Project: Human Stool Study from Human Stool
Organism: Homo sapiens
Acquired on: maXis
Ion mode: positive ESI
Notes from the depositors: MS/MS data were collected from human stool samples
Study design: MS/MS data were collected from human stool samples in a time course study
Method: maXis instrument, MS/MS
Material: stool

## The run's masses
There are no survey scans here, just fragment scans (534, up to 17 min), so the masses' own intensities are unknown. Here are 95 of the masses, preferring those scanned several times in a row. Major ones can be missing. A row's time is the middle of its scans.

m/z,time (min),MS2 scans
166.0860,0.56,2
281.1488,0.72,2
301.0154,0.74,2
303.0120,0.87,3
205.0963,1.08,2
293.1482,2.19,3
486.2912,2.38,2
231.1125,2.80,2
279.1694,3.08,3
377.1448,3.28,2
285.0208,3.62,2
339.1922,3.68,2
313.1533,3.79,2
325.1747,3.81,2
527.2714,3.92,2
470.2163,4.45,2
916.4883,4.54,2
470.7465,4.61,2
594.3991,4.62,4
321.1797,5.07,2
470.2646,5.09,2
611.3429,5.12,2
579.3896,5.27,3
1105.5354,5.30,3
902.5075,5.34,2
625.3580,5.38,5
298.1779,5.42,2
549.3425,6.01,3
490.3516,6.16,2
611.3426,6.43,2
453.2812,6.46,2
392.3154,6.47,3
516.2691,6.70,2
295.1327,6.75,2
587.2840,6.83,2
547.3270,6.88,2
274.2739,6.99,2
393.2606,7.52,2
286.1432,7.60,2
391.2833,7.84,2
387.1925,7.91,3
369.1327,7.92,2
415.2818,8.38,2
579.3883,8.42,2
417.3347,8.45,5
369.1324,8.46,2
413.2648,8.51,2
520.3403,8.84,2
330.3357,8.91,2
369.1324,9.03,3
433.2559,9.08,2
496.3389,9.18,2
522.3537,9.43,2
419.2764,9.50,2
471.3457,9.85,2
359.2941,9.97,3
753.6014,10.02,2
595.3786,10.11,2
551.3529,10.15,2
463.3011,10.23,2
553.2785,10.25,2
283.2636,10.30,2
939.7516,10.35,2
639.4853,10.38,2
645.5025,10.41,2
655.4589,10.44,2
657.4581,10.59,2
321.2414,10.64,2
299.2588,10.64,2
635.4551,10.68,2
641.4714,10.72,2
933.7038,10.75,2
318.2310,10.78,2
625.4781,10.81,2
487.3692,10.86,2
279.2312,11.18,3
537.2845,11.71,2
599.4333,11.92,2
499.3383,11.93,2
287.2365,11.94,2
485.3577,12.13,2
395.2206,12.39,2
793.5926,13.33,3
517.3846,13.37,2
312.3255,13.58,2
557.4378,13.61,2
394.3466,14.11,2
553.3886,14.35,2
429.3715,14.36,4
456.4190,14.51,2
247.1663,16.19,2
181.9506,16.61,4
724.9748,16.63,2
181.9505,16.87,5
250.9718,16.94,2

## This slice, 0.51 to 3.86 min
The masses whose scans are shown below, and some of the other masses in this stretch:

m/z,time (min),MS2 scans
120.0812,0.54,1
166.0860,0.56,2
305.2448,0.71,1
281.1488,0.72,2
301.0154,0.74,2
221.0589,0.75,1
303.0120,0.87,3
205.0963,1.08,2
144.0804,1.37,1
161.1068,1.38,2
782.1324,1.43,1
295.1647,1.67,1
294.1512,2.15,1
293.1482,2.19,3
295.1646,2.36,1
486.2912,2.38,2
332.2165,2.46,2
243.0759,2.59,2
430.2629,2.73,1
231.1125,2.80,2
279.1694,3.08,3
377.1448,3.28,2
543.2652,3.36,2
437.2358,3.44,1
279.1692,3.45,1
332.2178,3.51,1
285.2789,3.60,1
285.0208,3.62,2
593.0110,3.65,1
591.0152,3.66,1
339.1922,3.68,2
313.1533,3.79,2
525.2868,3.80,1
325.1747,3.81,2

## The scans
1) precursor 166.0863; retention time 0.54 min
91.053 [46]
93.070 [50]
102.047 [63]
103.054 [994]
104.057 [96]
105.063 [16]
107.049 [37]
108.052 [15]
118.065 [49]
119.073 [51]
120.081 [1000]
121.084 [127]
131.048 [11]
[M+H]+ of Phenylalanine (C9H11NO2); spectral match. NC(Cc1ccccc1)C(=O)O.
Assigned peaks:
  120.081 = C8H10N+ phenylalanine immonium
  118.065 = C8H8N+ loss of CH4O2
  107.049 = C7H7O+ loss of C2H5NO
  103.054 = C8H7+ loss of CH5NO2
  93.070 = C7H9+ loss of C2H3NO2
  91.053 = C7H7+ benzyl/tropylium

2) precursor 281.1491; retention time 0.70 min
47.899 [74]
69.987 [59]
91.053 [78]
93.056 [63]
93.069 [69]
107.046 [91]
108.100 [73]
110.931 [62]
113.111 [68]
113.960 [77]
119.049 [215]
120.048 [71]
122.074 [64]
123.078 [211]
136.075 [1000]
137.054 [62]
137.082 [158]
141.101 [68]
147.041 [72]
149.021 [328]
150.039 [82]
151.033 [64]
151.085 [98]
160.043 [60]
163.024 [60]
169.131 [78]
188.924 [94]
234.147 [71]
C14H21N2O4+; most likely C14H20N2O4 as [M+H]+. No structure assigned. Estimated probability 0.79. Class: Carboxylic acids and derivatives.
Assigned peaks:
  151.085 = C8H11N2O+
  149.021 = C8H5O3+
  147.041 = C4H7N2O4+
  141.101 = C7H13N2O+
  137.082 = C5H13O4+
  137.054 = C3H9N2O4+
  136.075 = C8H10NO+
  119.049 = C8H7O+
  107.046 = C2H7N2O3+
  93.069 = C7H9+
  93.056 = C3H9O3+
  91.053 = C7H7+

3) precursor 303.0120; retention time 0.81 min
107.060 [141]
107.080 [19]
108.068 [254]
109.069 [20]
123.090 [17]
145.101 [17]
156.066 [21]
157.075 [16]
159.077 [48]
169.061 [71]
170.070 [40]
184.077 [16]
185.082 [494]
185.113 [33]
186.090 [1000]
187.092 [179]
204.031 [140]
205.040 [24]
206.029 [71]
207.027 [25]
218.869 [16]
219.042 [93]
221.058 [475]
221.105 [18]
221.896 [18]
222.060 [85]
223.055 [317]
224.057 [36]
Losses from the precursor: SO3 to 223.055. Formula candidates: C12H13Cl2N2OS+, score 0.33.

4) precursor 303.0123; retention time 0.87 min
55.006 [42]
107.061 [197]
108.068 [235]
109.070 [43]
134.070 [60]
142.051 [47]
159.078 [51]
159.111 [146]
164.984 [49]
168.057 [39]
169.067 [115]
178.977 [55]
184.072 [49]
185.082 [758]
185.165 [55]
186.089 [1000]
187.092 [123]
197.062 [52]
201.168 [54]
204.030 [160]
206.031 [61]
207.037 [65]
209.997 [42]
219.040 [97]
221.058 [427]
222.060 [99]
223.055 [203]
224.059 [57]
Losses from the precursor: SO3 to 223.055. Formula candidates: C12H13Cl2N2OS+, score 0.41.

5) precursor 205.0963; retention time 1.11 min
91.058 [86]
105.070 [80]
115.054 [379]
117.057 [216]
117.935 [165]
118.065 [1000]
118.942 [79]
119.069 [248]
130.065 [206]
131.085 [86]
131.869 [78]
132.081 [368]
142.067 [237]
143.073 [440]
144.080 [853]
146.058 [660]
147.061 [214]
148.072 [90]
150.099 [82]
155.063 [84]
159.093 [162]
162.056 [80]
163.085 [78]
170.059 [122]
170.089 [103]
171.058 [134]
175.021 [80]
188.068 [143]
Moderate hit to Tryptophan, NC(Cc1c[nH]c2ccccc12)C(=O)O; C11H12N2O2 as [M+H]+. The formula is firmer than the structure. Compound class: Indoles and derivatives.
Assigned peaks:
  188.068 = C11H10NO2+ loss of NH3
  170.059 = C11H8NO+ loss of H2O + NH3
  159.093 = C10H11N2+ loss of CH2O2
  146.058 = C9H8NO+ loss of C2H5NO
  144.080 = C10H10N+ loss of CH3NO2
  132.081 = C9H10N+ loss of C2H3NO2
  130.065 = C9H8N+ loss of C2H5NO2
  118.065 = C8H8N+ loss of C3H5NO2
  115.054 = C9H7+ loss of C2H6N2O2

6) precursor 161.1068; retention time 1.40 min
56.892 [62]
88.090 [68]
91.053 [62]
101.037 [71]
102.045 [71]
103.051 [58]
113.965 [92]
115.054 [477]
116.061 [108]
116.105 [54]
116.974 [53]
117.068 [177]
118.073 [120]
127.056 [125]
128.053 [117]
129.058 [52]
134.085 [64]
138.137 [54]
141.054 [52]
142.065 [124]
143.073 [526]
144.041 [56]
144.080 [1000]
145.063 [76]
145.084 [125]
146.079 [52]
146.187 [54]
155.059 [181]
[M+H]+ of C10H12N2, probably Tryptamine, NCCc1c[nH]c2ccccc12. Estimated probability 0.80. Class: Indoles and derivatives.
Ranked candidates for C10H12N2 [M+H]+:
  Tryptamine, NCCc1c[nH]c2ccccc12, p=0.80
  other, p=0.20
Assigned peaks:
  144.080 = C10H10N+ loss of NH3
  117.068 = C9H9+ loss of CH4N2
  115.054 = C9H7+ loss of CH6N2
  101.037 = C8H5+ loss of C2H8N2
  91.053 = C7H7+ loss of C3H6N2

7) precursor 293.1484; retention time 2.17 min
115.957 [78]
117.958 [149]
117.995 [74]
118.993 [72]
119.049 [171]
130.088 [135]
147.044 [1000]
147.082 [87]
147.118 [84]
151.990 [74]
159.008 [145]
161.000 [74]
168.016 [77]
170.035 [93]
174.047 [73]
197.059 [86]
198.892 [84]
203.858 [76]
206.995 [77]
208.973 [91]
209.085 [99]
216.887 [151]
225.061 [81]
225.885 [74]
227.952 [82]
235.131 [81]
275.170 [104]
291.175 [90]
Small ions: 130.088 C6H12NO2+. Formula candidates: C15H21N2O4+, score 0.12.

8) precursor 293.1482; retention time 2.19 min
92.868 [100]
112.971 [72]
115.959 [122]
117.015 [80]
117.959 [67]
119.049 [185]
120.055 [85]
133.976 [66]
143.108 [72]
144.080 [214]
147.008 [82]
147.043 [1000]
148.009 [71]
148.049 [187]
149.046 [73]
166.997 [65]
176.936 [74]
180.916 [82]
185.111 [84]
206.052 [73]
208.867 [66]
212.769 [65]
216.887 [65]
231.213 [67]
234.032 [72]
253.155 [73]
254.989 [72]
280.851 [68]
Formula candidates: C15H21N2O4+, score 0.24.

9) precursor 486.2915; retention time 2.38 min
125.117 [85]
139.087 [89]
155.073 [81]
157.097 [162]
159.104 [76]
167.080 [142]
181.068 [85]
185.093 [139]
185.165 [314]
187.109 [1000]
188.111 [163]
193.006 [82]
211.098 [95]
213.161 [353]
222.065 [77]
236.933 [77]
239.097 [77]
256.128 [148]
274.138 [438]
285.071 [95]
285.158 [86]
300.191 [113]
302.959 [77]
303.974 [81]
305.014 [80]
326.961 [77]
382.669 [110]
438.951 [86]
Best ion formula, uncertain: C22H40N5O7+. Estimated probability 0.53.
Ranked candidates for C22H39N5O7 [M+H]+:
  CC(C)CC(NC(=O)C(N)C(C)C)C(=O)NC(CO)C(=O)N1CCCC1C(=O)NC(C)C(=O)O, p=0.21
  other, p=0.79
Assigned peaks:
  300.191 = C14H26N3O4+
  285.158 = C12H21N4O4+
  285.071 = C11H13N2O7+
  274.138 = C11H20N3O5+
  256.128 = C11H18N3O4+
  239.097 = C6H15N4O6+
  222.065 = C13H8N3O+
  185.165 = C10H21N2O+
  185.093 = C8H13N2O3+
  167.080 = C8H11N2O2+
  157.097 = C7H13N2O2+
  139.087 = C7H11N2O+

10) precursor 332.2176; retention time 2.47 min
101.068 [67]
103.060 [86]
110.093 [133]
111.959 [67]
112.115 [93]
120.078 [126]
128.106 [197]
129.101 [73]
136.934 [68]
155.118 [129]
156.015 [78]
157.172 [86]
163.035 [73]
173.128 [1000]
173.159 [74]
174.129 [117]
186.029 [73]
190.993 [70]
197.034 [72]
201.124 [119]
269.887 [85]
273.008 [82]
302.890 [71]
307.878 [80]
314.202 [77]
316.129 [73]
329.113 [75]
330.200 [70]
Best ion formula, uncertain: C15H30N3O5+. Estimated probability 0.72.
Ranked candidates for C15H29N3O5 [M+H]+:
  Thr-Val-Leu, CC(C)CC(NC(=O)C(NC(=O)C(N)C(C)O)C(C)C)C(=O)O, p=0.15
  Ser-Leu-Leu, CC(C)CC(NC(=O)C(CC(C)C)NC(=O)C(N)CO)C(=O)O, p=0.10
  Ser-Ile-Ile, CCC(C)C(NC(=O)C(NC(=O)C(N)CO)C(C)CC)C(=O)O, p=0.06
  Ser-Leu-Ile, CCC(C)C(NC(=O)C(CC(C)C)NC(=O)C(N)CO)C(=O)O, p=0.04
  Ser-Ile-Leu, CCC(C)C(NC(=O)C(N)CO)C(=O)NC(CC(C)C)C(=O)O, p=0.03
  other, p=0.62
Assigned peaks:
  201.124 = C9H17N2O3+
  173.128 = C8H17N2O2+
  163.035 = C4H7N2O5+
  155.118 = C8H15N2O+
  129.101 = C6H13N2O+
  128.106 = C7H14NO+

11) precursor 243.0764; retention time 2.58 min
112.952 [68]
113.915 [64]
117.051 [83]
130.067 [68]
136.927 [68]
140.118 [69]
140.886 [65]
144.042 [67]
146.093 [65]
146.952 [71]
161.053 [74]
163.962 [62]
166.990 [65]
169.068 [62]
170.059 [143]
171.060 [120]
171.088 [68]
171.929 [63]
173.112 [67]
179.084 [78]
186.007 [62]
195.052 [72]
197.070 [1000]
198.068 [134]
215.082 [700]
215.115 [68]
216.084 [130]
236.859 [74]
C13H11N2O3+; most likely C13H10N2O3 as [M+H]+. No structure assigned. Estimated probability 0.92.
Assigned peaks:
  215.082 = C12H11N2O2+ loss of CO
  197.070 = C12H9N2O+ loss of CH2O2
  170.059 = C11H8NO+ loss of C2H3NO2
  144.042 = C9H6NO+ loss of C4H5NO2

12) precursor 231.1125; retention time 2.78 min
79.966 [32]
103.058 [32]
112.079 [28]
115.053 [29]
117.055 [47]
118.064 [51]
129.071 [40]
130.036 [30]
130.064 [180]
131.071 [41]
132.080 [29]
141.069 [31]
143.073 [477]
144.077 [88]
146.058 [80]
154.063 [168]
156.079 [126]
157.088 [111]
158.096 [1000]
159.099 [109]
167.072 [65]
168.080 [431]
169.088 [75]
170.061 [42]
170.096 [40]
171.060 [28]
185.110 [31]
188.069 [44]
Level 3: C13H14N2O2 | [M+H]+ | Tetrahydroharman-3-carboxylic acid or isomer | CC1NC(C(=O)O)Cc2c1[nH]c1ccccc21. Belongs to Harmala alkaloids.
Assigned peaks:
  188.069 = C11H10NO2+ loss of C2H5N
  170.096 = C12H12N+ loss of CH3NO2
  168.080 = C12H10N+ loss of CH5NO2
  158.096 = C11H12N+ loss of C2H3NO2
  156.079 = C11H10N+ loss of C2H5NO2
  154.063 = C11H8N+ loss of C2H7NO2
  146.058 = C9H8NO+ loss of C4H7NO
  130.064 = C9H8N+
  118.064 = C8H8N+

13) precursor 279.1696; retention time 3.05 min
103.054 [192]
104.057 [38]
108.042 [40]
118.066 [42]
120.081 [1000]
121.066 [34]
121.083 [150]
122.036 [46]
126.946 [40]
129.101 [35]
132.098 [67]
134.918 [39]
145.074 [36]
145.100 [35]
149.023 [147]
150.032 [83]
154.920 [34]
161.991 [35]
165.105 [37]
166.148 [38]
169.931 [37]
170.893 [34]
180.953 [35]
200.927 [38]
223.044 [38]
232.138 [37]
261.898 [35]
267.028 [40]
C15H23N2O3+; most likely C15H22N2O3 as [M+H]+. No structure assigned. Estimated probability 0.92. Class: Carboxylic acids and derivatives.
Ranked candidates for C15H22N2O3 [M+H]+:
  H-Phe-Leu-OH, CC(C)CC(NC(=O)C(N)Cc1ccccc1)C(=O)O, p=0.14
  Phenylalanylisoleucine, CCC(C)C(NC(=O)C(N)Cc1ccccc1)C(=O)O, p=0.07
  other, p=0.79
Assigned peaks:
  149.023 = C8H5O3+
  120.081 = C8H10N+
  118.066 = C8H8N+
  103.054 = C8H7+

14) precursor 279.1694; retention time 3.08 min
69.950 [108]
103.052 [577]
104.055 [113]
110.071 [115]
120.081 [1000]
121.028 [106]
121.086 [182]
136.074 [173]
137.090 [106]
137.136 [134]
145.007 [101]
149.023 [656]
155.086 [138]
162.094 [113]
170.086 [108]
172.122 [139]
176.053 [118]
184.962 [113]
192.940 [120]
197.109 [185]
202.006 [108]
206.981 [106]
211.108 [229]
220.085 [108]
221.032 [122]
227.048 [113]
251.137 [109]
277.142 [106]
Best ion formula, uncertain: C15H23N2O3+. Estimated probability 0.55.
Assigned peaks:
  251.137 = C13H19N2O3+ loss of C2H4
  211.108 = C10H15N2O3+ loss of C5H8
  155.086 = C12H11+
  149.023 = C8H5O3+
  136.074 = C8H10NO+
  121.028 = C7H5O2+
  120.081 = C8H10N+
  103.052 = C8H7+

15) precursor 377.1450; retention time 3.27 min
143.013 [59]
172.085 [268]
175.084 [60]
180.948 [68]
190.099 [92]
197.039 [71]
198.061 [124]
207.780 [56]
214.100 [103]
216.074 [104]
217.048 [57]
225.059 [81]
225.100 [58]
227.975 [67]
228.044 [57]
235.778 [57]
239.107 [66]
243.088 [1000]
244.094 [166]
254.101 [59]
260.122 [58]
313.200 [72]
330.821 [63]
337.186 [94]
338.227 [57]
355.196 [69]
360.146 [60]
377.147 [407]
[M+H]+ of C17H20N4O6, probably Riboflavin, Cc1cc2nc3c(=O)[nH]c(=O)nc-3n(CC(O)C(O)C(O)CO)c2cc1C. Estimated probability 0.74. Class: Pteridines and derivatives.
Ranked candidates for C17H20N4O6 [M+H]+:
  Riboflavin, Cc1cc2nc3c(=O)[nH]c(=O)nc-3n(CC(O)C(O)C(O)CO)c2cc1C, p=0.74
  Cc1cc2nc(-c3nnco3)c(=O)n(CC(O)C(O)C(O)CO)c2cc1C, p=0.08
  Cc1cc2nc3[nH]c(=O)n(CC(O)C(O)C(O)CO)c(=O)c3nc2cc1C, p=0.04
  Cc1cccc2c1nc1c(=O)n(C)c(=O)nc-1n2CC(O)C(O)C(O)CO, p=0.04
  other, p=0.10
Assigned peaks:
  377.147 = C17H21N4O6+ (precursor)
  254.101 = C12H16NO5+
  225.059 = C8H9N4O4+
  216.074 = C11H10N3O2+
  175.084 = C10H11N2O+
  172.085 = C10H10N3+

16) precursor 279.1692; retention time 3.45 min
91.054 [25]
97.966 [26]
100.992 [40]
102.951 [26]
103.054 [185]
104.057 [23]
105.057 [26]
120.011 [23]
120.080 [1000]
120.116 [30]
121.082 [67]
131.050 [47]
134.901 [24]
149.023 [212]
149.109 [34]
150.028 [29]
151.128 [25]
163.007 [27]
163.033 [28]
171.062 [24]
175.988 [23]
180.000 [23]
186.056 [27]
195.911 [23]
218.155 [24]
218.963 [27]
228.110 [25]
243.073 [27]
C15H23N2O3+; most likely C15H22N2O3 as [M+H]+. No structure assigned. Estimated probability 0.85. Class: Carboxylic acids and derivatives.
Assigned peaks:
  149.023 = C8H5O3+
  131.050 = C9H7O+
  120.080 = C8H10N+
  103.054 = C8H7+

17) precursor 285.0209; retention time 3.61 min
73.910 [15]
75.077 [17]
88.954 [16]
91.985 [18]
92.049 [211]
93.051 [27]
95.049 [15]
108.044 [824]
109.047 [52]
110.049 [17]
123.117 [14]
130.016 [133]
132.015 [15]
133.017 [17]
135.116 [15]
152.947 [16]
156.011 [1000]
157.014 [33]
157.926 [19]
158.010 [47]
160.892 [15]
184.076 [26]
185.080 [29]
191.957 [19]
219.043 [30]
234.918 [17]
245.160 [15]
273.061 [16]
[M+H]+ of C10H9ClN4O2S, probably Sulfachloropyridazine, Nc1ccc(S(=O)(=O)Nc2ccc(Cl)nn2)cc1. Estimated probability 0.89.
Ranked candidates for C10H9ClN4O2S [M+H]+:
  Sulfachloropyridazine, Nc1ccc(S(=O)(=O)Nc2ccc(Cl)nn2)cc1, p=0.89
  Sulfaclozine, Nc1ccc(S(=O)(=O)Nc2cncc(Cl)n2)cc1, p=0.04
  other, p=0.07
Assigned peaks:
  158.010 = C5H5ClN3O+
  156.011 = C6H6NO2S+
  130.016 = C4H5ClN3+
  108.044 = C6H6NO+
  92.049 = C6H6N+

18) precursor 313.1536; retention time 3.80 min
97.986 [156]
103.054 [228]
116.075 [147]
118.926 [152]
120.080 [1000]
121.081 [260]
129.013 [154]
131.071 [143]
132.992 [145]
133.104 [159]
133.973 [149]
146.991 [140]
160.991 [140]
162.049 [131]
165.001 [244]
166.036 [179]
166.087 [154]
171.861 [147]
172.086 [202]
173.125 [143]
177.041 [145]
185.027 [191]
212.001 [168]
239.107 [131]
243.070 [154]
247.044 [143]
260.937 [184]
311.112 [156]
Best ion formula, uncertain: C18H21N2O3+. Much of the strong signal is not assigned to this ion.

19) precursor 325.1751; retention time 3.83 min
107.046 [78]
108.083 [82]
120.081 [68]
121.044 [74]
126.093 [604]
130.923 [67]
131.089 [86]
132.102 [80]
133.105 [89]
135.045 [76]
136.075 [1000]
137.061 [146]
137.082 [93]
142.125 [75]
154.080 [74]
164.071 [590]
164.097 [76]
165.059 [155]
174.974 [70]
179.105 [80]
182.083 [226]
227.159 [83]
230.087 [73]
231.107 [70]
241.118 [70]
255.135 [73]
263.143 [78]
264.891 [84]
Best ion formula, uncertain: C16H25N2O5+. This spectrum alone may not be enough to confirm it. Estimated probability 0.70.
Assigned peaks:
  255.135 = C12H19N2O4+ loss of C4H6O
  241.118 = C11H17N2O4+ loss of C5H8O
  179.105 = C11H15O2+
  164.071 = C9H10NO2+
  137.061 = C8H9O2+
  136.075 = C8H10NO+
  135.045 = C8H7O2+
  132.102 = C6H14NO2+
  120.081 = C8H10N+
  107.046 = C2H7N2O3+

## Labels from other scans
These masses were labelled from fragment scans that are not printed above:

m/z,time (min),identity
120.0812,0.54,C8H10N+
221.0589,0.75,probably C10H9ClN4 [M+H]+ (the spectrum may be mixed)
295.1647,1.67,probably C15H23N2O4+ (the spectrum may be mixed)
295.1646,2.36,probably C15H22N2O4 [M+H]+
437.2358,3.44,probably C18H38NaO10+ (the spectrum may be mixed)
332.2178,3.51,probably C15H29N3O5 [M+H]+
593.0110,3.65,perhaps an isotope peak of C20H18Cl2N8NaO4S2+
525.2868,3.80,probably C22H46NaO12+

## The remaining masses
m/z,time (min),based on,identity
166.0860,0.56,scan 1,"putatively Phenylalanine, C9H11NO2 [M+H]+"
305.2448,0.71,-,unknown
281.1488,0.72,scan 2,probably C14H20N2O4 [M+H]+
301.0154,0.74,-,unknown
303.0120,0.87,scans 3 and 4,unknown
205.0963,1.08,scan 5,"tentatively Tryptophan or an isomer, C11H12N2O2 [M+H]+"
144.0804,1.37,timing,probably [M+H-NH3]+ of the molecule that gives 161.1068 (likely Tryptamine)
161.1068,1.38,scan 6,"likely Tryptamine, C10H12N2 [M+H]+"
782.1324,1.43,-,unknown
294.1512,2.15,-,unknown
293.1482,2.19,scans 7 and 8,unknown
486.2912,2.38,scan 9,tentatively C22H40N5O7+
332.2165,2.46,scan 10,tentatively C15H30N3O5+
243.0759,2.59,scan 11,probably C13H10N2O3 [M+H]+
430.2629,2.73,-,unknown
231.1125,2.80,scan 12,"tentatively Tetrahydroharman-3-carboxylic acid or an isomer, C13H14N2O2 [M+H]+"
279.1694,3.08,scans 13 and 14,probably C15H22N2O3 [M+H]+
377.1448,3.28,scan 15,"likely Riboflavin, C17H20N4O6 [M+H]+"
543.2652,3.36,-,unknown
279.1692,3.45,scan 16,probably C15H22N2O3 [M+H]+
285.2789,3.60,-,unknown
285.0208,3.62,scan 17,"likely Sulfachloropyridazine, C10H9ClN4O2S [M+H]+, often an added standard"
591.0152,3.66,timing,"probably [2M+Na]+ of the molecule that gives 285.0208 (likely Sulfachloropyridazine), often an added standard"
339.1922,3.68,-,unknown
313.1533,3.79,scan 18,tentatively C18H21N2O3+ (the spectrum may be mixed)
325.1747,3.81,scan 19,tentatively C16H25N2O5+

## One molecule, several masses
- At 1.38 min, 2 masses probably come from one molecule, likely Tryptamine (C10H12N2): 161.1068 [M+H]+ and 144.0804 [M+H-NH3]+.
- At 3.62 min, 2 masses probably come from one molecule, likely Sulfachloropyridazine (C10H9ClN4O2S), often an added standard: 285.0208 [M+H]+ and 591.0152 [2M+Na]+.